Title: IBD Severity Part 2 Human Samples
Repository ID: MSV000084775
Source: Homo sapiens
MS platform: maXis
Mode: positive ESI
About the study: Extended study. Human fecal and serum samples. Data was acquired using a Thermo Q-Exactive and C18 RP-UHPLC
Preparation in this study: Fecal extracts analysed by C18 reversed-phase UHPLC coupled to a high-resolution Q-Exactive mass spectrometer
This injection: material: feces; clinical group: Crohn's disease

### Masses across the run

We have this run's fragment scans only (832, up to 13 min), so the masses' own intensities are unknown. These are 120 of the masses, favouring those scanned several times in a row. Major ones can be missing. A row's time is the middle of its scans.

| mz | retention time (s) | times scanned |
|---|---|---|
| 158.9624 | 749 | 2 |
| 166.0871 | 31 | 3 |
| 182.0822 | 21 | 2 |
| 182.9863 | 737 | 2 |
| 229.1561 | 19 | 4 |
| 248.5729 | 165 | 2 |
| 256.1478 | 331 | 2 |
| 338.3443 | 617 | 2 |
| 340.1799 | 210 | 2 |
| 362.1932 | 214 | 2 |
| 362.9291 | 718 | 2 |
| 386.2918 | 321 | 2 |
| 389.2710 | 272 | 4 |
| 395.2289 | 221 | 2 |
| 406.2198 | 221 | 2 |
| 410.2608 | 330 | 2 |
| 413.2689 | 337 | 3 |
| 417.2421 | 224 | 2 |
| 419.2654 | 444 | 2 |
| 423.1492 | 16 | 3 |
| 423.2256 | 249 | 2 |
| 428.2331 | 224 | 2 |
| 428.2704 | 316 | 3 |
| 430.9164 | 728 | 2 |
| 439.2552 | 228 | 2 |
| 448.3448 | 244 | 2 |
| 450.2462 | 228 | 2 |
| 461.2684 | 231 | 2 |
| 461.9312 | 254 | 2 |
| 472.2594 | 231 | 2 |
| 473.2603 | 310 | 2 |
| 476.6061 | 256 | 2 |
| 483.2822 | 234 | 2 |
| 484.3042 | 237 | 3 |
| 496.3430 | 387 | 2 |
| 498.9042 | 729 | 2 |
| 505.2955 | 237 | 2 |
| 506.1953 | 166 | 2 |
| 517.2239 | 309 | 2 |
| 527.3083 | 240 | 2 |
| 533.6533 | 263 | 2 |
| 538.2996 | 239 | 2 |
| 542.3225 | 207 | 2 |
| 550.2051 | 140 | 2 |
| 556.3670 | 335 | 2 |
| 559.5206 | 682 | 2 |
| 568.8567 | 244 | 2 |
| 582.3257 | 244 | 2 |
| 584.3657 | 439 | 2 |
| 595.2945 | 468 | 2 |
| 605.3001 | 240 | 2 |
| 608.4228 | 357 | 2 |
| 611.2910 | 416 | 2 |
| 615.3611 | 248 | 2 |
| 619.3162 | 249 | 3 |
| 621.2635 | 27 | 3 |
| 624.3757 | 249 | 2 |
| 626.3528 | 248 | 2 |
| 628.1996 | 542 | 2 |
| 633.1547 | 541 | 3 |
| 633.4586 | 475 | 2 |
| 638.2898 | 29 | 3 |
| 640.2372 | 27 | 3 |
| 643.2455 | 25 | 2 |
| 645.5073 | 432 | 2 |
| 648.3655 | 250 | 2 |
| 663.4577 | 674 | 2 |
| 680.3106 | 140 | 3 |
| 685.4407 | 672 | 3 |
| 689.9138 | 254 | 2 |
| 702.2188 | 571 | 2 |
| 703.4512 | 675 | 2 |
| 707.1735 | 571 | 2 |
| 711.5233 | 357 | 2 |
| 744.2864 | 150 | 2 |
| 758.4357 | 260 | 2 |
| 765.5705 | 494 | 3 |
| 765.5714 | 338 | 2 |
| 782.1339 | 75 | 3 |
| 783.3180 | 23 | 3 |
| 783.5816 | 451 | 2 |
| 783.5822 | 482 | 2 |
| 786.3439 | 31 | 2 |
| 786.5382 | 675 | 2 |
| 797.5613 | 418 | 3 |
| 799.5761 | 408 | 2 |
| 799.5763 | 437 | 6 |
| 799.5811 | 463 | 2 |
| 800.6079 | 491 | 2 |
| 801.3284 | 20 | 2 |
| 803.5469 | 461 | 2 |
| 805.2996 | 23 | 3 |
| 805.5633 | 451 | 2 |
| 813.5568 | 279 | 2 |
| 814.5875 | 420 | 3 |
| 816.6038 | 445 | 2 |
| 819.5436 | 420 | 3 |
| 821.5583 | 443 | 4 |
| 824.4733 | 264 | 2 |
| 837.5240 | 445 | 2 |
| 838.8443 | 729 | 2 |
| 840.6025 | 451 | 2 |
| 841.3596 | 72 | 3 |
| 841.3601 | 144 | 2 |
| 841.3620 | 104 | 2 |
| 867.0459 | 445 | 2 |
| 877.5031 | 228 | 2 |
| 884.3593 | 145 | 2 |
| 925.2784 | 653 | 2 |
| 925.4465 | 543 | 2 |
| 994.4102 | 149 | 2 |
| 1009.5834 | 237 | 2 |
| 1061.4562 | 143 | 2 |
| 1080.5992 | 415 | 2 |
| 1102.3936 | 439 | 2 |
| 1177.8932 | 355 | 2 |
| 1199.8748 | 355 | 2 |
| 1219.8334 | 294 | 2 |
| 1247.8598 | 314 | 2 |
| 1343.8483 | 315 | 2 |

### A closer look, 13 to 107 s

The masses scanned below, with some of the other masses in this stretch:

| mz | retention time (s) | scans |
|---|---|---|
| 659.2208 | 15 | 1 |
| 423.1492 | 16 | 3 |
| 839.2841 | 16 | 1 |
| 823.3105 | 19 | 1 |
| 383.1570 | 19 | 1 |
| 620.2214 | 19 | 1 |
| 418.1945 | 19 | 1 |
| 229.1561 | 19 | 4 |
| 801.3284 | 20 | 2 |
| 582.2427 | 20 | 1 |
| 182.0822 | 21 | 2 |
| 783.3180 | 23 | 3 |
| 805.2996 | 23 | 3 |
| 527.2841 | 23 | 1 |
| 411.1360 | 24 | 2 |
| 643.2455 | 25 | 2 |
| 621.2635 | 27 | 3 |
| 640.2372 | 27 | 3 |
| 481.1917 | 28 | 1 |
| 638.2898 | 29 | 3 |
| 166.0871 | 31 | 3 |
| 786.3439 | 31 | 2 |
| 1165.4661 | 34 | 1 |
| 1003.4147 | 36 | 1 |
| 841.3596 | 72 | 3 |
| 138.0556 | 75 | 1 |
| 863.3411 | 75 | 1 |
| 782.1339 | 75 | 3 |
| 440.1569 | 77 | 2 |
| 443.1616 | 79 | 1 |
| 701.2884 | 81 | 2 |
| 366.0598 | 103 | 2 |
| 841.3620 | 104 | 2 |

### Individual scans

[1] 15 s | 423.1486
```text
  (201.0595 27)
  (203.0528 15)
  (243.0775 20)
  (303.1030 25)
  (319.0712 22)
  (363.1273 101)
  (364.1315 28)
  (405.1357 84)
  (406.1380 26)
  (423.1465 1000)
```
Best ion formula, uncertain: C15H28NaO12+. Another ion of the same compound would help confirm this. (p = 0.82).
Peaks:
- 201.0595 C5H13O8+
- 203.0528 C6H12NaO6+
- 405.1357 C15H26NaO11+ loss of H2O
- 423.1465 C15H28NaO12+ precursor

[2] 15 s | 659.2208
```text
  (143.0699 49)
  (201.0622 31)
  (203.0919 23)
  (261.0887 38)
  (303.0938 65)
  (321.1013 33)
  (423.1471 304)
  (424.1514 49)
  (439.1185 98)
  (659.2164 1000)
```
Ranked ion formulas (unconfirmed): C23H40N4O16P+, score 0.09.

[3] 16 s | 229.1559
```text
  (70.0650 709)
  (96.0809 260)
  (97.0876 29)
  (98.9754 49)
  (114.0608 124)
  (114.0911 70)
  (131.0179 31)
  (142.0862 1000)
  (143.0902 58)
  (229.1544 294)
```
Tentatively Tmap, CC(C(=O)N1CCCC1C(=O)[O-])[N+](C)(C)C (C11H21N2O3, [M]+). (p = 0.62).
Chance of each structure:
- Tmap, CC(C(=O)N1CCCC1C(=O)[O-])[N+](C)(C)C as [M]+: 0.62
- C[N+](C)(C)CCC(=O)N1CCCC1C(=O)O as [M]+ (in silico): 0.03
- something else: 0.35
Peaks:
- 70.0650 C4H8N+ loss of C7H13NO3
- 96.0809 C6H10N+ loss of C5H11NO3
- 114.0911 C6H12NO+ loss of C5H9NO2
- 142.0862 C7H12NO2+ loss of C4H9NO
- 229.1544 C11H21N2O3+ precursor

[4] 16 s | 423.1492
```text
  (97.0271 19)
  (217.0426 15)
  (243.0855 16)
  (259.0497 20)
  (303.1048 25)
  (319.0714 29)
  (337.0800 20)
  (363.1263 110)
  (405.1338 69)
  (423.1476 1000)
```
The ion is C15H28NaO12+. Another ion of the same compound would help confirm this.

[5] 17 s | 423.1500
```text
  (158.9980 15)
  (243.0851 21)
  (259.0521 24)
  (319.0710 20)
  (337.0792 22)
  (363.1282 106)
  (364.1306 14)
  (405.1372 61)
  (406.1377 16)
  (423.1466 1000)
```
Likely formula C15H28O12 ([M+Na]+, ion C15H28NaO12+). Another ion of the same compound would help confirm this. (p = 0.72).
Peaks:
- 363.1282 C15H23O10+
- 405.1372 C15H26NaO11+ loss of H2O
- 423.1466 C15H28NaO12+ precursor

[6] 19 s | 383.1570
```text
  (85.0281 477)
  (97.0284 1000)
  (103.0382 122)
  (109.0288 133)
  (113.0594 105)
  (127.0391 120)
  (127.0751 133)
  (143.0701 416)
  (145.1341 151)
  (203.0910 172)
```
Likely formula C15H26O11 ([M+H]+, ion C15H27O11+). (p = 0.72).
Peaks:
- 85.0281 C4H5O2+
- 97.0284 C5H5O2+
- 103.0382 C4H7O3+
- 109.0288 C6H5O2+
- 113.0594 C6H9O2+
- 127.0391 C6H7O3+
- 127.0751 C7H11O2+
- 143.0701 C7H11O3+
- 203.0910 C9H15O5+ loss of C6H12O6

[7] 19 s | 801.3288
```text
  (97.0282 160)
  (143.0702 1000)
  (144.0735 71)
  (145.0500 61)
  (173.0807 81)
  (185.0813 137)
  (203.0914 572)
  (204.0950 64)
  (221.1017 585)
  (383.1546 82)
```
Fragments with one fitting formula: 143.0702 C7H11O3+, 97.0282 C5H5O2+.

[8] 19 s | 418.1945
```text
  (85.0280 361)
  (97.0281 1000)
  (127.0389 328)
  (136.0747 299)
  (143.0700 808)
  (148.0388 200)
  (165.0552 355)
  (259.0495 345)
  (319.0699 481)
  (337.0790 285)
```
Elutes with scan 5, and the two masses fit one molecule, C15H28O12, as [M+Na]+ there and [M+NH4]+ here. That would make the ion C15H32NO12+.
Peaks:
- 85.0280 C4H5O2+
- 97.0281 C5H5O2+
- 127.0389 C6H7O3+
- 143.0700 C7H11O3+
- 165.0552 C9H9O3+

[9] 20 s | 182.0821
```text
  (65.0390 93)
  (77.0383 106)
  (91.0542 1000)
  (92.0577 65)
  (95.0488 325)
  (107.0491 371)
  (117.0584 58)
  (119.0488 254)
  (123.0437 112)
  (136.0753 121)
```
[M+H]+, C9H11NO3, NC(Cc1ccc(O)cc1)C(=O)O, Tyrosine [level 2]. Compound class: Carboxylic acids and derivatives.
Peaks:
- 65.0390 C5H5+ loss of C4H7NO3
- 77.0383 C6H5+ phenyl
- 91.0542 C7H7+ benzyl/tropylium
- 95.0488 C6H7O+ from *c1ccc(O)cc1
- 107.0491 C7H7O+ hydroxybenzyl
- 119.0488 C8H7O+ loss of CH5NO2
- 123.0437 C7H7O2+ loss of C2H5NO
- 136.0753 C8H10NO+ tyrosine immonium

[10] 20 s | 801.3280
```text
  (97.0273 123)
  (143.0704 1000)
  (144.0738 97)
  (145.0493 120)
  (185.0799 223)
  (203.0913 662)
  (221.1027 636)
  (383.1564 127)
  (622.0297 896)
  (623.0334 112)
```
Fragments with one fitting formula: 143.0704 C7H11O3+.

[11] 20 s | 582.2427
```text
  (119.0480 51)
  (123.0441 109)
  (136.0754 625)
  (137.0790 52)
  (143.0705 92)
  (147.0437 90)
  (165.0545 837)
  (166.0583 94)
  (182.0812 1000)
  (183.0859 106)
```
Fragments with one fitting formula: 143.0705 C7H11O3+, 136.0754 C8H10NO+, 123.0441 C7H7O2+. Possible markers: 136.0754 (tyrosine immonium).

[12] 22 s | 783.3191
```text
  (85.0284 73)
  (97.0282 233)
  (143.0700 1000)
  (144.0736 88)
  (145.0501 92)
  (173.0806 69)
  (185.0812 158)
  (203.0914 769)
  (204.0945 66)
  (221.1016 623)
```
Fragments with one fitting formula: 143.0700 C7H11O3+, 97.0282 C5H5O2+, 85.0284 C4H5O2+.

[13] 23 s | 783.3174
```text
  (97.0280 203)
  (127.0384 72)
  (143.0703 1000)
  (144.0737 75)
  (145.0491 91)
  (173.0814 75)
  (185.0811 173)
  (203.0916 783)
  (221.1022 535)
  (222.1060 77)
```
Fragments with one fitting formula: 143.0703 C7H11O3+.

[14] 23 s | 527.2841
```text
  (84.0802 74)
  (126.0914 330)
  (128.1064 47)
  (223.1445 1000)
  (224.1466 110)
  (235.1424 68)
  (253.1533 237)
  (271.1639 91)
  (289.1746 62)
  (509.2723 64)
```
Best ion formula, uncertain: C22H43N2O12+. Another ion of the same compound would help confirm this. (p = 0.59).
Peaks:
- 84.0802 C5H10N+
- 126.0914 C7H12NO+
- 128.1064 C7H14NO+
- 223.1445 C12H19N2O2+
- 253.1533 C13H21N2O3+
- 271.1639 C13H23N2O4+
- 289.1746 C13H25N2O5+
- 509.2723 C22H41N2O11+ loss of H2O

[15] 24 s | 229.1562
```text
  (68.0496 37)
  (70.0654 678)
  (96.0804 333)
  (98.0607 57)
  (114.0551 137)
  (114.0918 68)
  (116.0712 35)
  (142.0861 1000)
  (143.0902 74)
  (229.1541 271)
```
Tentatively Tmap, CC(C(=O)N1CCCC1C(=O)[O-])[N+](C)(C)C (C11H21N2O3, [M]+). (p = 0.66).
Chance of each structure:
- Tmap, CC(C(=O)N1CCCC1C(=O)[O-])[N+](C)(C)C as [M]+: 0.66
- C[N+](C)(C)CCC(=O)N1CCCC1C(=O)O as [M]+ (in silico): 0.03
- something else: 0.31
Peaks:
- 70.0654 C4H8N+ loss of C7H13NO3
- 96.0804 C6H10N+ loss of C5H11NO3
- 98.0607 C5H8NO+ loss of C6H13NO2
- 114.0551 C5H8NO2+ loss of C6H13NO
- 114.0918 C6H12NO+ loss of C5H9NO2
- 142.0861 C7H12NO2+ loss of C4H9NO
- 229.1541 C11H21N2O3+ precursor

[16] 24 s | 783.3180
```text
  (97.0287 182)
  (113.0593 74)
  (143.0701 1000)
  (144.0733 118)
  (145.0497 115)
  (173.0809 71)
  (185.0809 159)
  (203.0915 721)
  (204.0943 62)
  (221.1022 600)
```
Fragments with one fitting formula: 143.0701 C7H11O3+, 97.0287 C5H5O2+.

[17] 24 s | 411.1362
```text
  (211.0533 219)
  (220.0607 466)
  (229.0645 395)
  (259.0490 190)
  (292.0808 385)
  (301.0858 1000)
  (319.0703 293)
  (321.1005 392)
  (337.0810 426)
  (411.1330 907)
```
No annotation.

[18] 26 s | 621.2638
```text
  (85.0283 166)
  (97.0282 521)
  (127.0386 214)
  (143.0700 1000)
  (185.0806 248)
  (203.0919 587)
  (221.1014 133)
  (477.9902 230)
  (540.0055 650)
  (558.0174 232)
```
Fragments with one fitting formula: 143.0700 C7H11O3+, 97.0282 C5H5O2+, 85.0283 C4H5O2+.

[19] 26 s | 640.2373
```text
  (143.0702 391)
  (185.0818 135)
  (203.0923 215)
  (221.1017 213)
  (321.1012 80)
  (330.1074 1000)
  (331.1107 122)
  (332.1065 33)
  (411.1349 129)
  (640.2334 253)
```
Fragments with one fitting formula: 143.0702 C7H11O3+.

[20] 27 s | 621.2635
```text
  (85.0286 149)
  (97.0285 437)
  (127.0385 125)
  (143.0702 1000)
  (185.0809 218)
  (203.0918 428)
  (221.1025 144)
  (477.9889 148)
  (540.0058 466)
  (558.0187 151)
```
Fragments with one fitting formula: 143.0702 C7H11O3+, 97.0285 C5H5O2+, 85.0286 C4H5O2+.

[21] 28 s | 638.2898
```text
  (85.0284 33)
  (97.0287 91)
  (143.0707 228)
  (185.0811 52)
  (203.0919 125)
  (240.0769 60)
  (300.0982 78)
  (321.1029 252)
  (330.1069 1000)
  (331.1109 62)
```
Fragments with one fitting formula: 143.0707 C7H11O3+, 97.0287 C5H5O2+.

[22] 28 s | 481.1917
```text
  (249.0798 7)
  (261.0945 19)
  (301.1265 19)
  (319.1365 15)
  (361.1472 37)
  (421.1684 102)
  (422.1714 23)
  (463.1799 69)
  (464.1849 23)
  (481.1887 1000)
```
Likely formula C18H34O13 ([M+Na]+, ion C18H34NaO13+). (p = 0.96).
Peaks:
- 261.0945 C9H18NaO7+
- 301.1265 C12H22NaO7+ loss of C6H12O6
- 319.1365 C12H24NaO8+ loss of C6H10O5
- 361.1472 C14H26NaO9+ loss of C4H8O4
- 421.1684 C16H30NaO11+ loss of C2H4O2
- 463.1799 C18H32NaO12+ loss of H2O
- 481.1887 C18H34NaO13+ precursor

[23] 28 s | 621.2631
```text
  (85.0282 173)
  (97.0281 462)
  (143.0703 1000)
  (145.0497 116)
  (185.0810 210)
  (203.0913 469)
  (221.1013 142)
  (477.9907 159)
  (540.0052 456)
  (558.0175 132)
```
Fragments with one fitting formula: 143.0703 C7H11O3+, 97.0281 C5H5O2+, 85.0282 C4H5O2+. Ranked ion formulas (unconfirmed): C24H45O18+, score 0.44.

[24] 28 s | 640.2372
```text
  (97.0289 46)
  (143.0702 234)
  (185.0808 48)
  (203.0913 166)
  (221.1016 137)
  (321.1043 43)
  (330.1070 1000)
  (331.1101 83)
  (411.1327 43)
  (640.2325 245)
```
Fragments with one fitting formula: 143.0702 C7H11O3+.

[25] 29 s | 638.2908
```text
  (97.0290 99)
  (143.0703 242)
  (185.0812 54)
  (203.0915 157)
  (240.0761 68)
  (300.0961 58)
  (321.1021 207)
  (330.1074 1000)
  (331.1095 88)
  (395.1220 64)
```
Fragments with one fitting formula: 143.0703 C7H11O3+, 97.0290 C5H5O2+.

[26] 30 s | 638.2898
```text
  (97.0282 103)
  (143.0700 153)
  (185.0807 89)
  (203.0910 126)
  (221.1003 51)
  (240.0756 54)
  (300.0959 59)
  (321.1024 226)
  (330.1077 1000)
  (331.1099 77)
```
Fragments with one fitting formula: 143.0700 C7H11O3+, 97.0282 C5H5O2+. Ranked ion formulas (unconfirmed): C37H40N3O7+, score 0.10.

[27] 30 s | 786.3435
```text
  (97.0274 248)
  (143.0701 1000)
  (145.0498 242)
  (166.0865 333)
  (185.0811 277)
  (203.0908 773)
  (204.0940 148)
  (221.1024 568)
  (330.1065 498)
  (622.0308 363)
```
Fragments with one fitting formula: 166.0865 C9H12NO2+, 143.0701 C7H11O3+.

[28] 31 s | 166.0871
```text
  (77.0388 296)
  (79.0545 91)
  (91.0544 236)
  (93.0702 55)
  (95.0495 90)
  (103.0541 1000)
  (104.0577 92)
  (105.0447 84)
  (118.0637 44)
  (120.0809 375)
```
C9H11NO2, seen as [M+H]+. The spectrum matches Phenylalanine, NC(Cc1ccccc1)C(=O)O (MSI level 2). Stereochemistry is not determined. Compound class: Organic acids and derivatives / Carboxylic acids and derivatives.
Peaks:
- 77.0388 C6H5+ phenyl
- 79.0545 C6H7+ from *c1ccccc1
- 91.0544 C7H7+ benzyl/tropylium
- 93.0702 C7H9+ from *Cc1ccccc1
- 103.0541 C8H7+ loss of CH5NO2
- 120.0809 C8H10N+ phenylalanine immonium

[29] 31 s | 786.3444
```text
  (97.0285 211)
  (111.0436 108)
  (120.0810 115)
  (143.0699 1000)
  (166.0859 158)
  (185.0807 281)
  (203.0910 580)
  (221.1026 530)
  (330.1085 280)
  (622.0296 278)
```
Fragments with one fitting formula: 120.0810 C8H10N+, 97.0285 C5H5O2+.

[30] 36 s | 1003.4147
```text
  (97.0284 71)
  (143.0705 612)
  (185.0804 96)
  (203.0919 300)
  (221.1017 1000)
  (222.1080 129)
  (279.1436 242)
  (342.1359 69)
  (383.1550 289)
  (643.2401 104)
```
Fragments with one fitting formula: 143.0705 C7H11O3+, 97.0284 C5H5O2+.

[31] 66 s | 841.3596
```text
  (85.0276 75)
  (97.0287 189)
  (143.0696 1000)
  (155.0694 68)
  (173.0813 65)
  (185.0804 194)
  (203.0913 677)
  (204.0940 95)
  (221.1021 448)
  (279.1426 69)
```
Fragments with one fitting formula: 97.0287 C5H5O2+, 85.0276 C4H5O2+.

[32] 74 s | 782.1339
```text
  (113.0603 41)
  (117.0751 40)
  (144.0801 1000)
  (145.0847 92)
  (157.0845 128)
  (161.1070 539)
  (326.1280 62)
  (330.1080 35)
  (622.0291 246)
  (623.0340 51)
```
Fragments with one fitting formula: 161.1070 C10H13N2+, 144.0801 C10H10N+.

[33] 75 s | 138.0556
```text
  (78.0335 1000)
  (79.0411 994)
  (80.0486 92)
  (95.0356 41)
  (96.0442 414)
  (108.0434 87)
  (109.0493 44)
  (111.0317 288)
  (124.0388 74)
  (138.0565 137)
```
[M+H]+, C7H7NO2, COC(=O)c1cccnc1, Methyl nicotinate [level 2]. Class: Organoheterocyclic compounds > Pyridines and derivatives.
Peaks:
- 78.0335 C5H4N+ from *c1cccnc1
- 79.0411 C5H5N+•
- 80.0486 C5H6N+ from *c1cccnc1
- 96.0442 C5H6NO+ loss of C2H2O
- 108.0434 C6H6NO+ loss of CH2O
- 111.0317 C5H5NO2+•
- 124.0388 C6H6NO2+ loss of CH2

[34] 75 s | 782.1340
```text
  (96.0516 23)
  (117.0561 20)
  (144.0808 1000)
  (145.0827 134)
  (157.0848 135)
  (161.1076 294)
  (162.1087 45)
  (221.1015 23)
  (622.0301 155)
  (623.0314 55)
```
Fragments with one fitting formula: 161.1076 C10H13N2+, 144.0808 C10H10N+.

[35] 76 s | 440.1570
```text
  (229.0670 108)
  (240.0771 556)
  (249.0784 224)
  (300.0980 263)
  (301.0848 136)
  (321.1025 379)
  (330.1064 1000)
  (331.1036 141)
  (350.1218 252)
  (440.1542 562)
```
Unknown.

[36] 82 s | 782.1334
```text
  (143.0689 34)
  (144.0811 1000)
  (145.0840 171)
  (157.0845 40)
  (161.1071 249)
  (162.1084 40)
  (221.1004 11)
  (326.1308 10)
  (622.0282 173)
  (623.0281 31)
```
Fragments with one fitting formula: 161.1071 C10H13N2+, 144.0811 C10H10N+.

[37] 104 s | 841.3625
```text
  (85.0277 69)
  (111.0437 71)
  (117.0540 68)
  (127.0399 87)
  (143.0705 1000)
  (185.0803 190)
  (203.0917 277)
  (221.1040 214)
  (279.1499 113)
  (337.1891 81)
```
Fragments with one fitting formula: 143.0705 C7H11O3+, 117.0540 C5H9O3+, 85.0277 C4H5O2+.

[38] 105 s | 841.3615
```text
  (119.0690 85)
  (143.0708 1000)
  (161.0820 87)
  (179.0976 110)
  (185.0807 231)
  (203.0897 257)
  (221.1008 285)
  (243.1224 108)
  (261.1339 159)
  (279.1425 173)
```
Fragments with one fitting formula: 161.0820 C8H9N4+, 143.0708 C7H11O3+.

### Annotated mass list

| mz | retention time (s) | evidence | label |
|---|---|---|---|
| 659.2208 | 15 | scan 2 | unlabelled |
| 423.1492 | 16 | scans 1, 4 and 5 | probably C15H28O12 [M+Na]+ |
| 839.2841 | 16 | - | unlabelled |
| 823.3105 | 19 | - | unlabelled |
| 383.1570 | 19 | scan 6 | probably C15H26O11 [M+H]+ |
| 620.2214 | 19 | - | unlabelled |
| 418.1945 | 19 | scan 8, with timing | probably [M+NH4]+ of the molecule that gives 423.1492 (C15H28O12) |
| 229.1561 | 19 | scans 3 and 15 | tentatively Tmap, C11H21N2O3 [M]+ |
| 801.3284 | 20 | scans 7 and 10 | unlabelled |
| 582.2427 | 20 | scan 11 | unlabelled |
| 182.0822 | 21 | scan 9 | putatively Tyrosine, C9H11NO3 [M+H]+ |
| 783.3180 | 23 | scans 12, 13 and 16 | unlabelled |
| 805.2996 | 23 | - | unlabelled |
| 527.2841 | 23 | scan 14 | tentatively C22H43N2O12+ |
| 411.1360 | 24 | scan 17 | unlabelled |
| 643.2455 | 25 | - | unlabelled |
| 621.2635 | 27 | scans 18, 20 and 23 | unlabelled |
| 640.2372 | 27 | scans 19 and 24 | unlabelled |
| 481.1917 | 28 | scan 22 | probably C18H34O13 [M+Na]+ |
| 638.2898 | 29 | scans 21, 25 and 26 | unlabelled |
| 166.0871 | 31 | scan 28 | putatively Phenylalanine, C9H11NO2 [M+H]+ |
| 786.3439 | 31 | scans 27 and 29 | unlabelled |
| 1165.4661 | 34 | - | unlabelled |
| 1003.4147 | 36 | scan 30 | unlabelled |
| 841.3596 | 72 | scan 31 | unlabelled |
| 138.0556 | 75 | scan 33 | putatively Methyl nicotinate, C7H7NO2 [M+H]+ |
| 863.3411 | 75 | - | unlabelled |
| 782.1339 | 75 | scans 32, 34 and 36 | unlabelled |
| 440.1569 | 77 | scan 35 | unlabelled |
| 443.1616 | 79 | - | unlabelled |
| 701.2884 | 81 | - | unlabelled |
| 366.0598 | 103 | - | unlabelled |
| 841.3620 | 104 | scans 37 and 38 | unlabelled |

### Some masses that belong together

- At 16 s, 2 masses probably come from one molecule, C15H28O12: 423.1492 [M+Na]+ and 418.1945 [M+NH4]+.